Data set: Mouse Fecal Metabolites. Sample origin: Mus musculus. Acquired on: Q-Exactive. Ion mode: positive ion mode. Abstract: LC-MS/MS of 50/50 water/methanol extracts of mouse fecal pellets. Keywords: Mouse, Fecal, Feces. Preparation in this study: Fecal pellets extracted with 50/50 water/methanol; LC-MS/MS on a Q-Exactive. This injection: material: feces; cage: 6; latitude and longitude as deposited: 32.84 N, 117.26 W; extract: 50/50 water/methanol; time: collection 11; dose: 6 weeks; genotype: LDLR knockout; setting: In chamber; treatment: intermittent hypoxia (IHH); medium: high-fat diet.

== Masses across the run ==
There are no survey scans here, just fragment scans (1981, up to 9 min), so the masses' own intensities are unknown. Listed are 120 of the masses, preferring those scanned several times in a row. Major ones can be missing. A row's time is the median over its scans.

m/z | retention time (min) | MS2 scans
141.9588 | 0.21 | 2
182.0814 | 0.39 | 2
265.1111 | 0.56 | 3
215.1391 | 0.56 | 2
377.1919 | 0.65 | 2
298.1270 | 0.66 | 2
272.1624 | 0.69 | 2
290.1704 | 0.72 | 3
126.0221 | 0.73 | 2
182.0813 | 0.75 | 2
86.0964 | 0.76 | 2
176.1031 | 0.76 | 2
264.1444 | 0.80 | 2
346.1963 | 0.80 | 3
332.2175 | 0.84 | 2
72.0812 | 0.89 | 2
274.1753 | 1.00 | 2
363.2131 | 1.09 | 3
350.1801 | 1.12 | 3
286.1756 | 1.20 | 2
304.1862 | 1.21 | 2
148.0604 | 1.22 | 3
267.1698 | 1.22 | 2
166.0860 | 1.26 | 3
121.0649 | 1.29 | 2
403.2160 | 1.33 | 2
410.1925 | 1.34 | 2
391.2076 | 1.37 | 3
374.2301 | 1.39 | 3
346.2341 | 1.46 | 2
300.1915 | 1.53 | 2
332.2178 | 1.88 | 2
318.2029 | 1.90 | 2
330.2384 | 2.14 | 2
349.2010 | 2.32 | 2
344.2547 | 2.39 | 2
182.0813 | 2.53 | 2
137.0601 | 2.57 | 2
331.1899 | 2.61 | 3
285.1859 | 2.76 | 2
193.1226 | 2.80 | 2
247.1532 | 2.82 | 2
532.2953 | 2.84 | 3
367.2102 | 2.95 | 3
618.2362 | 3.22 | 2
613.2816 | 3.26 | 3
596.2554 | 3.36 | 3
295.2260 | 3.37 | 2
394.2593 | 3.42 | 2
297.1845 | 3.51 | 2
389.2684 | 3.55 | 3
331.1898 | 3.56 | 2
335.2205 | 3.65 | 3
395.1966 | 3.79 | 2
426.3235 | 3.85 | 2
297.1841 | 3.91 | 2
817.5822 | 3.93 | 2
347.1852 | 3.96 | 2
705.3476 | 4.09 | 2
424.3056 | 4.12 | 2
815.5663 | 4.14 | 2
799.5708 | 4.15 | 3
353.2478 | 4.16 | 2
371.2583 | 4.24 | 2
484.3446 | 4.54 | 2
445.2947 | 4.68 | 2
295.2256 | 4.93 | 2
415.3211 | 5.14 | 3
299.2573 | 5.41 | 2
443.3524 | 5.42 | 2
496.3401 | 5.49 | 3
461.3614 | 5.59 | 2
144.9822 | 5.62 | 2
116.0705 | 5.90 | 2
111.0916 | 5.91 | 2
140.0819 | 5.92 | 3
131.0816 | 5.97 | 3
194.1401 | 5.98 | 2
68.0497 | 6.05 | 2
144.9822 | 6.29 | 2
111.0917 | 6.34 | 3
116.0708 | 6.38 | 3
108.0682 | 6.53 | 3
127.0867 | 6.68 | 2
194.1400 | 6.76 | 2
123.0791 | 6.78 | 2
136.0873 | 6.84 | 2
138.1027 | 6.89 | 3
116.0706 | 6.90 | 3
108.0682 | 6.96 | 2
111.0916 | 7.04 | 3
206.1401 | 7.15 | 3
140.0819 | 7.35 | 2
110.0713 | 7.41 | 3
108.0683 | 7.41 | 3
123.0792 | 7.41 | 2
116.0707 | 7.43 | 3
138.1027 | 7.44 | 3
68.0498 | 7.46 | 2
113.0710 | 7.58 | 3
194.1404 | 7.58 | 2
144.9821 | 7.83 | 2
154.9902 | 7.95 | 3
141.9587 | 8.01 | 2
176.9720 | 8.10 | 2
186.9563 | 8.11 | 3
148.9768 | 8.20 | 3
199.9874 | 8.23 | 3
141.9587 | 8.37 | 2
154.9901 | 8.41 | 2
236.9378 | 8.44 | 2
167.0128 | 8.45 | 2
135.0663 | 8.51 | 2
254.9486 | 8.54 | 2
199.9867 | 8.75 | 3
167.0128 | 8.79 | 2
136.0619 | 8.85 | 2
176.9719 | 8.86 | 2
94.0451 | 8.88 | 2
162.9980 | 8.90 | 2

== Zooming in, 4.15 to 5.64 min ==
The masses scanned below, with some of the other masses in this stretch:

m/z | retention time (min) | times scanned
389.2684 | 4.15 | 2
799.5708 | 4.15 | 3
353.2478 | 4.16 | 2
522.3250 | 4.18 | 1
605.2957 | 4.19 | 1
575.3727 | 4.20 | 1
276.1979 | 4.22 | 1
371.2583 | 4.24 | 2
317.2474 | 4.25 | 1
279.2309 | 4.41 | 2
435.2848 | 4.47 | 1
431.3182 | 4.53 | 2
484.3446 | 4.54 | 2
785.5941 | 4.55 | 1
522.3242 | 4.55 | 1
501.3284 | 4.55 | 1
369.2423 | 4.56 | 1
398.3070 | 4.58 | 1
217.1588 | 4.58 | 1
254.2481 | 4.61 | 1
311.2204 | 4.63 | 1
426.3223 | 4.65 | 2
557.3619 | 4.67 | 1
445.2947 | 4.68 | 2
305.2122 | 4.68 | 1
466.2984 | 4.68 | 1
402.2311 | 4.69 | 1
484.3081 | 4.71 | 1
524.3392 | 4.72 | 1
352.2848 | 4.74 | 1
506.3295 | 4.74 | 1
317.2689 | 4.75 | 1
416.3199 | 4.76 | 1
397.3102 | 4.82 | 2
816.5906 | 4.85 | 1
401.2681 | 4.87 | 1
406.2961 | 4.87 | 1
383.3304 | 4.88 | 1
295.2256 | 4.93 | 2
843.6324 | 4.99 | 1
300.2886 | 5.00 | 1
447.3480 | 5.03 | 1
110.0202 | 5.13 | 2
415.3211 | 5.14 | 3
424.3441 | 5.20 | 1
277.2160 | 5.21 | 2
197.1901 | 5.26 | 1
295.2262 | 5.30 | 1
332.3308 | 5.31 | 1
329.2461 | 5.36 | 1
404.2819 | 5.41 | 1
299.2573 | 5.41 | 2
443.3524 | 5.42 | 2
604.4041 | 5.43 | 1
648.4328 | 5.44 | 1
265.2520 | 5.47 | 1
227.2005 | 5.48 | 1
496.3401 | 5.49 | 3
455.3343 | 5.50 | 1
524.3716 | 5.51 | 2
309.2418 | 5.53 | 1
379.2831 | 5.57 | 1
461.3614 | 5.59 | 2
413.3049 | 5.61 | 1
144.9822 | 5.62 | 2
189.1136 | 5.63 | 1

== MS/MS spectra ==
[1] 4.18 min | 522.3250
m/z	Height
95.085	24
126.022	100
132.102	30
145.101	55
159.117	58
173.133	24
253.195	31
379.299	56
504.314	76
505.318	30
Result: Ion formula C29H48NO5S+; adduct and structure open.
Peak formulas, by exact mass: 95.085 C7H11+; 126.022 C2H8NO3S+; 132.102 C6H14NO2+; 145.101 C11H13+; 159.117 C12H15+; 173.133 C13H17+; 253.195 C19H25+; 379.299 C27H39O+; 504.314 C29H46NO4S+ (loss of H2O)

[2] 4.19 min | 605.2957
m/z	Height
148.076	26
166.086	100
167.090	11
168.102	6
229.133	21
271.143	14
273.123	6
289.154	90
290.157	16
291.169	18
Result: Ion formula C33H41N4O7+; adduct and structure open. Class: Tetrapyrroles and derivatives.
Peak formulas, by exact mass: 148.076 C9H10NO+; 166.086 C9H12NO2+; 168.102 C9H14NO2+; 229.133 C14H17N2O+; 271.143 C16H19N2O2+; 273.123 C15H17N2O3+; 289.154 C16H21N2O3+; 291.169 C16H23N2O3+

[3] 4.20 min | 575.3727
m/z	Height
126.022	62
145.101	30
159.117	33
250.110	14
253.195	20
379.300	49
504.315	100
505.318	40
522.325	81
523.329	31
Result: Tentatively CC(CCCC(C)C1CCC2C3C(O)CC4CC(O)CCC4(C)C3CC(O)C12C)C(=O)NCCS(=O)(=O)O or a related isomer (C29H51NO7S, [M+NH4]+). Class: Steroids and steroid derivatives.
Peak formulas, by exact mass: 126.022 C2H8NO3S+; 145.101 C11H13+; 159.117 C12H15+; 250.110 C10H20NO4S+; 253.195 C19H25+; 504.315 C29H46NO4S+; 522.325 C29H48NO5S+ (loss of 2 H2O + NH3)
Candidates for C29H51NO7S [M+NH4]+, with the chance of each: 0.27 CC(CCCC(C)C1CCC2C3C(O)CC4CC(O)CCC4(C)C3CC(O)C12C)C(=O)NCCS(=O)(=O)O; 0.03 CC(CCCC(C)C1CCC2C3C(O)CC4CC(O)CC(O)C4(C)C3CCC12C)C(=O)NCCS(=O)(=O)O; 0.70 none of these

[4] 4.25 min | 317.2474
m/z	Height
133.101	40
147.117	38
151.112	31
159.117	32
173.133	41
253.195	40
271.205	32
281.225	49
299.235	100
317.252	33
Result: Ion formula C21H33O2+; adduct and structure open.
Peak formulas, by exact mass: 133.101 C10H13+ (loss of C11H20O2); 147.117 C11H15+ (loss of C10H18O2); 151.112 C10H15O+ (loss of C11H18O); 159.117 C12H15+ (loss of C9H18O2); 173.133 C13H17+ (loss of C8H16O2); 253.195 C19H25+; 271.205 C19H27O+ (loss of C2H6O); 281.225 C21H29+ (loss of 2 H2O); 299.235 C21H31O+ (loss of H2O)

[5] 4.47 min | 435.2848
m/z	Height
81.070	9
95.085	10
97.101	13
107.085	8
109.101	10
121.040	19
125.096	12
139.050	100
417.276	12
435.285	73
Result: Ion C24H39N2O5+, likely [M+H]+ of C24H38N2O5; structure open.
Peak formulas, by exact mass: 81.070 C6H9+; 95.085 C7H11+; 97.101 C7H13+; 107.085 C8H11+; 109.101 C8H13+; 121.040 C6H5N2O+; 125.096 C8H13O+; 139.050 C6H7N2O2+; 417.276 C24H37N2O4+ (loss of H2O); 435.285 C24H39N2O5+ precursor

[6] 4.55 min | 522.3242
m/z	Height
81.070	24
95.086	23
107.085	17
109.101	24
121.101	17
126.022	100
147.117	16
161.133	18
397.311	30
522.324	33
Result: Ion formula C29H48NO5S+; adduct and structure open. Class: Steroids and steroid derivatives.
Peak formulas, by exact mass: 81.070 C6H9+; 95.086 C7H11+; 107.085 C8H11+; 109.101 C8H13+; 121.101 C9H13+; 126.022 C2H8NO3S+; 147.117 C11H15+; 161.133 C12H17+; 522.324 C29H48NO5S+ precursor

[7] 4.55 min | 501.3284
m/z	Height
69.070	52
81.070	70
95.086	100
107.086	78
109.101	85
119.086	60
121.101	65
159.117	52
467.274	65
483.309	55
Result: Fragments with one fitting formula: 159.117 C12H15+, 121.101 C9H13+, 119.086 C9H11+, 109.101 C8H13+, 107.086 C8H11+, 95.086 C7H11+, 81.070 C6H9+, 69.070 C5H9+. No confident formula. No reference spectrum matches.

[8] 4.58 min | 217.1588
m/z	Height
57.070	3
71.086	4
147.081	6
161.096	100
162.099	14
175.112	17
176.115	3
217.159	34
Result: Ion formula C15H21O+; adduct and structure open.
Peak formulas, by exact mass: 147.081 C10H11O+ (loss of C5H10); 161.096 C11H13O+ (loss of C4H8); 175.112 C12H15O+ (loss of C3H6); 217.159 C15H21O+ precursor

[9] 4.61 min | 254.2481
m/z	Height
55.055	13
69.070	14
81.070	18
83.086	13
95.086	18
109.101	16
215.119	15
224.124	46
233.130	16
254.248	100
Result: Tentative composition C16H32NO+.
Peak formulas, by exact mass: 55.055 C4H7+ (loss of C12H25NO); 69.070 C5H9+ (loss of C11H23NO); 81.070 C6H9+ (loss of C10H23NO); 83.086 C6H11+ (loss of C10H21NO); 95.086 C7H11+ (loss of C9H21NO); 109.101 C8H13+ (loss of C8H19NO); 254.248 C16H32NO+ precursor

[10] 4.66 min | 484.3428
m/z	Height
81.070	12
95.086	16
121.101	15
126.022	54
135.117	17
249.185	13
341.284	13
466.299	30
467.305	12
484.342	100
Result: Fragments with one fitting formula: 135.117 C10H15+, 121.101 C9H13+, 95.086 C7H11+, 81.070 C6H9+. No confident formula. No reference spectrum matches.

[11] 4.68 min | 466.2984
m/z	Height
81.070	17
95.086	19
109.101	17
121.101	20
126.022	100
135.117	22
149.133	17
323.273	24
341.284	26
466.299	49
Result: Ion formula C26H44NO4S+; adduct and structure open. Class: Steroids and steroid derivatives.
Peak formulas, by exact mass: 81.070 C6H9+; 95.086 C7H11+; 109.101 C8H13+; 121.101 C9H13+; 126.022 C2H8NO3S+; 135.117 C10H15+; 149.133 C11H17+; 323.273 C24H35+; 341.284 C24H37O+ (loss of C2H7NO3S); 466.299 C26H44NO4S+ precursor

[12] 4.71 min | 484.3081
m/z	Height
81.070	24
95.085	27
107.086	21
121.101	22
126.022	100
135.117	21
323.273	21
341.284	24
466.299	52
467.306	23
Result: C26H45NO5S, seen as [M+H]+. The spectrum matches Taurolithocholic acid, C12CCC3C(CCC4(C)C(C(C)CCC(=O)NCCS(=O)(=O)O)CCC34)C1(C)CCC(O)C2 (MSI level 2).
Peak formulas, by exact mass: 81.070 C6H9+; 95.085 C7H11+; 107.086 C8H11+; 121.101 C9H13+; 126.022 C2H8NO3S+; 135.117 C10H15+; 323.273 C24H35+; 341.284 C24H37O+

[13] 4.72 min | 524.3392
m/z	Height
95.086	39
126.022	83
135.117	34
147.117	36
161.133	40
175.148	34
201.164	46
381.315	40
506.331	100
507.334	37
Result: Tentatively 3alpha,7alpha-dihydroxy-5beta-cholestan-26-oyl taurine, CC(CCCC(C)C1CCC2C3C(O)CC4CC(O)CCC4(C)C3CCC12C)C(=O)NCCS(=O)(=O)O or a related isomer (C29H51NO6S, [M+H-H2O]+). Class: Steroids and steroid derivatives.
Peak formulas, by exact mass: 95.086 C7H11+; 126.022 C2H8NO3S+; 135.117 C10H15+; 147.117 C11H15+; 161.133 C12H17+; 175.148 C13H19+; 201.164 C15H21+; 381.315 C27H41O+; 506.331 C29H48NO4S+ (loss of H2O)
Candidates for C29H51NO6S [M+H-H2O]+, with the chance of each: 0.41 3alpha,7alpha-dihydroxy-5beta-cholestan-26-oyl taurine, CC(CCCC(C)C1CCC2C3C(O)CC4CC(O)CCC4(C)C3CCC12C)C(=O)NCCS(=O)(=O)O; 0.59 none of these

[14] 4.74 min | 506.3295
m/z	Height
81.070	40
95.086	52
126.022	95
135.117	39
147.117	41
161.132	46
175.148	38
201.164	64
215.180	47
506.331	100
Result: Comes out with scan 13, and the two masses fit one molecule, C29H51NO6S, as [M+H-H2O]+ there and [M+H-2H2O]+ here. So this ion is probably C29H48NO4S+.
Peak formulas, by exact mass: 81.070 C6H9+; 95.086 C7H11+; 126.022 C2H8NO3S+; 135.117 C10H15+; 147.117 C11H15+; 161.132 C12H17+; 175.148 C13H19+; 201.164 C15H21+; 215.180 C16H23+; 506.331 C29H48NO4S+ precursor

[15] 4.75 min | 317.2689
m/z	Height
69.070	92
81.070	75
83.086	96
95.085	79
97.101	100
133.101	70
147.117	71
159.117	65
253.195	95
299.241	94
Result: Ion C18H37O4+, likely [M+H]+ of C18H36O4; structure open. Class: Fatty Acyls.
Peak formulas, by exact mass: 69.070 C5H9+; 81.070 C6H9+; 83.086 C6H11+; 95.085 C7H11+; 97.101 C7H13+; 133.101 C10H13+; 147.117 C11H15+; 159.117 C12H15+

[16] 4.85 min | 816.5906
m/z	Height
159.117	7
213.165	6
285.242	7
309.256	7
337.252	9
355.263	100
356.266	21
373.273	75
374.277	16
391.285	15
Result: Fragments with one fitting formula: 159.117 C12H15+. No confident formula. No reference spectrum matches.

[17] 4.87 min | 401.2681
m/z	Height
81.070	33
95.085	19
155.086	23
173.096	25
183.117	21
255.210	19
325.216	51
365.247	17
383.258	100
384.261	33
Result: Ion formula C25H37O4+; adduct and structure open.
Peak formulas, by exact mass: 81.070 C6H9+; 95.085 C7H11+; 155.086 C12H11+; 173.096 C12H13O+; 183.117 C14H15+; 255.210 C19H27+ (loss of C6H10O4); 325.216 C22H29O2+ (loss of C3H8O2); 365.247 C25H33O2+ (loss of 2 H2O); 383.258 C25H35O3+ (loss of H2O)
Candidates for C25H36O4 [M+H]+, with the chance of each: 0.10 Neocyclocitrinol C, CC(=CC(O)C(C)O)C1CCC2C3=CC(=O)C4CC(=CCC(O)C4)C3CCC12C; 0.09 Cyclocitrinol, CC(O)C=CC(C)(O)C1CCC2C3=CC(=O)C4CC(=CCC(O)C4)C3CCC21C; 0.05 Isocyclocitrinol B, CC=CC(O)C(C)(O)C1CCC2C3=CC(=O)C4CC(=CCC(O)C4)C3CCC21C; 0.76 none of these

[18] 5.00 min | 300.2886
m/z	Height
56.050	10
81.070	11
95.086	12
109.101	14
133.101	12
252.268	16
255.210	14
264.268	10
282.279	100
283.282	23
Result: Ion C18H38NO2+, likely [M+H]+ of C18H37NO2; structure open.
Peak formulas, by exact mass: 56.050 C3H6N+; 81.070 C6H9+; 95.086 C7H11+; 109.101 C8H13+; 133.101 C10H13+; 252.268 C17H34N+ (loss of CH4O2); 264.268 C18H34N+ (loss of 2 H2O); 282.279 C18H36NO+ (loss of H2O)
Candidates for C18H37NO2 [M+H]+, with the chance of each: 0.09 5-dodecyl-2-(hydroxymethyl)piperidin-3-ol, CCCCCCCCCCCCC1CNC(CO)C(O)C1; 0.91 none of these

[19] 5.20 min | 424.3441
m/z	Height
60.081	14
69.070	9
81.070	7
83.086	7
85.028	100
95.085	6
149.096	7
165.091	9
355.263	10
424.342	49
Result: Ion formula C25H46NO4+; adduct and structure open.
Peak formulas, by exact mass: 60.081 C3H10N+; 69.070 C5H9+; 81.070 C6H9+; 83.086 C6H11+; 85.028 C4H5O2+; 95.085 C7H11+; 149.096 C10H13O+; 165.091 C10H13O2+; 424.342 C25H46NO4+ precursor

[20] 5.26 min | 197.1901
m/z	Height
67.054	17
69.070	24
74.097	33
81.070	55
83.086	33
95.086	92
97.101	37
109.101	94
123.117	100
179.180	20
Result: Ion formula C13H25O+; adduct and structure open.
Peak formulas, by exact mass: 67.054 C5H7+ (loss of C8H18O); 69.070 C5H9+ (loss of C8H16O); 81.070 C6H9+ (loss of C7H16O); 83.086 C6H11+ (loss of C7H14O); 95.086 C7H11+ (loss of C6H14O); 97.101 C7H13+ (loss of C6H12O); 109.101 C8H13+ (loss of C5H12O); 123.117 C9H15+ (loss of C4H10O); 179.180 C13H23+ (loss of H2O)

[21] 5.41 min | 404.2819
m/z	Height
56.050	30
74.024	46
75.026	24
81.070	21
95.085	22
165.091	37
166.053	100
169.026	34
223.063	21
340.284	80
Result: Ion C21H42NO4S+, likely [M+H]+ of C21H41NO4S; structure open. Class: Carboxylic acids and derivatives.
Peak formulas, by exact mass: 56.050 C3H6N+; 74.024 C2H4NO2+; 75.026 C3H7S+; 81.070 C6H9+; 95.085 C7H11+; 165.091 C10H13O2+; 166.053 C5H12NO3S+; 340.284 C20H38NO3+ (loss of CH4OS)
Candidates for C21H41NO4S [M+H]+, with the chance of each: 0.15 2-(hexadecanoylamino)-4-methylsulfinylbutanoic acid, CCCCCCCCCCCCCCCC(=O)NC(CCS(C)=O)C(=O)O (in silico); 0.85 none of these

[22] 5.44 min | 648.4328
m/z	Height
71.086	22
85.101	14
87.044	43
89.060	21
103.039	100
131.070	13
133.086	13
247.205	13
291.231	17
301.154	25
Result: Ion formula C33H62NO11+; adduct and structure open. Class: Phenol ethers.
Peak formulas, by exact mass: 71.086 C5H11+; 85.101 C6H13+; 87.044 C4H7O2+; 89.060 C4H9O2+; 103.039 C4H7O3+; 131.070 C6H11O3+; 133.086 C6H13O3+; 247.205 C17H27O+; 291.231 C19H31O2+; 301.154 C14H23NO6+•

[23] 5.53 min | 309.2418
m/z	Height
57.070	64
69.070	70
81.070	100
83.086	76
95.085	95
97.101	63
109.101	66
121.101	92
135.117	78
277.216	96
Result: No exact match. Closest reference: FA 18:1;O methyl ester ([M+H-H2O]+ 295.2632), shifted by +13.9793 (+O -H2). 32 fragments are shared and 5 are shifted. That gives C19H33O3+. Probably CH2 oxidized to a carbonyl; the site is not known. The formula is firmer than the structure.
Peak formulas, by exact mass: 57.070 C4H9+; 69.070 C5H9+; 81.070 C6H9+; 83.086 C6H11+; 95.085 C7H11+; 97.101 C7H13+; 109.101 C8H13+; 121.101 C9H13+ (loss of C10H20O3); 135.117 C10H15+ (loss of C9H18O3); 277.216 C18H29O2+ (loss of CH4O)

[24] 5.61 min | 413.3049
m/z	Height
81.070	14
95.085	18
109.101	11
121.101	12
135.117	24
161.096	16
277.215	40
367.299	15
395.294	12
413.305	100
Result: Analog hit: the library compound | CC(CCC(=O)O)C1CCC2C3=CC=C4CC(=O)CCC4(C)C3CCC21C | [M+H]+ | delta +42.0470 | +C3H6. (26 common, 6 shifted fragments) Ion C27H41O3+, neutral C27H40O3. The formula is firmer than the structure.
Peak formulas, by exact mass: 95.085 C7H11+; 121.101 C9H13+; 135.117 C10H15+; 161.096 C11H13O+; 277.215 C18H29O2+ (loss of C9H12O); 395.294 C27H39O2+ (loss of H2O); 413.305 C27H41O3+ precursor

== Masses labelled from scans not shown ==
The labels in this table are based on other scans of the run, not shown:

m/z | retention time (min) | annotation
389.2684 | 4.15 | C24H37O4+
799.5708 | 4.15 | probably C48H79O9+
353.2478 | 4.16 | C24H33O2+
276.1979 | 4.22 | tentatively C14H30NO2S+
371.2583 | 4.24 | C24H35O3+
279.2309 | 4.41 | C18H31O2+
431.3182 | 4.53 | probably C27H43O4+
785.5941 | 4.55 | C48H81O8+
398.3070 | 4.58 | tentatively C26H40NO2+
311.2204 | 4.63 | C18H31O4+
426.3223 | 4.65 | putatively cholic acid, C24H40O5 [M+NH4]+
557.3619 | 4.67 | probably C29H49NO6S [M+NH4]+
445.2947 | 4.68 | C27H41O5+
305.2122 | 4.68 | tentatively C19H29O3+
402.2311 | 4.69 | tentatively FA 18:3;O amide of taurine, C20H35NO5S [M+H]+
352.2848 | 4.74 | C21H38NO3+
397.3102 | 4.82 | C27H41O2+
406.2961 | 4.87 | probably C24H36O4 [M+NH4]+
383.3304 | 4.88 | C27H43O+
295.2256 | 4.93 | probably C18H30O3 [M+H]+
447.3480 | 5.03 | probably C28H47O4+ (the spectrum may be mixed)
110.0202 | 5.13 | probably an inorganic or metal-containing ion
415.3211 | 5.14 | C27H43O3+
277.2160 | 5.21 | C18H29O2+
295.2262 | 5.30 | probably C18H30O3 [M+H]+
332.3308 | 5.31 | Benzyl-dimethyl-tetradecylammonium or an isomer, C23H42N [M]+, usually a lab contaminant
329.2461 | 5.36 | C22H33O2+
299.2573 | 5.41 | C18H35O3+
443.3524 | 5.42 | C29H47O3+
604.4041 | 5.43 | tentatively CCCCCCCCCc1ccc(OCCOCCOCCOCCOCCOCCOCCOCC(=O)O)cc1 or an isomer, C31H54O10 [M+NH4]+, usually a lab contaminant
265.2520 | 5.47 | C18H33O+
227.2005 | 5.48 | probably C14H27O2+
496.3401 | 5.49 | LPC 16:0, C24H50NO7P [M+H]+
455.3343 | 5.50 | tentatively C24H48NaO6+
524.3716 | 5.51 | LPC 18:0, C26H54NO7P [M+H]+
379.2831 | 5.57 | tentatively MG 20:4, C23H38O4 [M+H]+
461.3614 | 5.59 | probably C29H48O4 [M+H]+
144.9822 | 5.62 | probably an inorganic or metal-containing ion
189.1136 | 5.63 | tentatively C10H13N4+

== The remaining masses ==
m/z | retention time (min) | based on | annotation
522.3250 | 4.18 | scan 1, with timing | probably [M+H-2H2O]+ of the molecule that gives 575.3727 (C29H51NO7S)
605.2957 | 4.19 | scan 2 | C33H41N4O7+
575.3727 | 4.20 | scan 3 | tentatively CC(CCCC(C)C1CCC2C3C(O)CC4CC(O)CCC4(C)C3CC(O)C12C)C(=O)NCCS(=O)(=O)O or an isomer, C29H51NO7S [M+NH4]+
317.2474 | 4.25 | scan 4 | C21H33O2+
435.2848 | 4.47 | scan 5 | probably C24H38N2O5 [M+H]+
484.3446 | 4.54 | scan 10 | unknown
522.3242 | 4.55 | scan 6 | C29H48NO5S+
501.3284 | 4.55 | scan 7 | unknown
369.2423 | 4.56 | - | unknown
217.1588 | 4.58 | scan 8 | C15H21O+
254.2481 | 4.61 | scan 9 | tentatively C16H32NO+
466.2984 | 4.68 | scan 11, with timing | probably [M+H-H2O]+ of the molecule that gives 484.3081 (putatively Taurolithocholic acid)
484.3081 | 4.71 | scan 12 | putatively Taurolithocholic acid, C26H45NO5S [M+H]+
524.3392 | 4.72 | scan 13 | tentatively 3alpha,7alpha-dihydroxy-5beta-cholestan-26-oyl taurine or an isomer, C29H51NO6S [M+H-H2O]+
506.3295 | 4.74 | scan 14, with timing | probably [M+H-2H2O]+ of the molecule that gives 524.3392 (C29H51NO6S)
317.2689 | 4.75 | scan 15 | probably C18H36O4 [M+H]+
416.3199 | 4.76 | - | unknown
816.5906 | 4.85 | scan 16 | unknown
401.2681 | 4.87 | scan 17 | C25H37O4+
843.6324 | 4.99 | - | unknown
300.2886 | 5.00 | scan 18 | probably C18H37NO2 [M+H]+
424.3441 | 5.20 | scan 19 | C25H46NO4+
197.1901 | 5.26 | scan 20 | C13H25O+
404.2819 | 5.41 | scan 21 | probably C21H41NO4S [M+H]+
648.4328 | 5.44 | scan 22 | C33H62NO11+
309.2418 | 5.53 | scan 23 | C19H33O3+
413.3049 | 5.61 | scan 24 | probably C27H40O3 [M+H]+

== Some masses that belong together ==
- At 4.20 min, 2 masses probably come from one molecule, tentatively CC(CCCC(C)C1CCC2C3C(O)CC4CC(O)CCC4(C)C3CC(O)C12C)C(=O)NCCS(=O)(=O)O or an isomer (C29H51NO7S): 575.3727 [M+NH4]+ and 522.3250 [M+H-2H2O]+.
- At 4.71 min, 2 masses probably come from one molecule, putatively Taurolithocholic acid (C26H45NO5S): 484.3081 [M+H]+ and 466.2984 [M+H-H2O]+.
- At 4.72 min, 2 masses probably come from one molecule, tentatively 3alpha,7alpha-dihydroxy-5beta-cholestan-26-oyl taurine or an isomer (C29H51NO6S): 524.3392 [M+H-H2O]+ and 506.3295 [M+H-2H2O]+.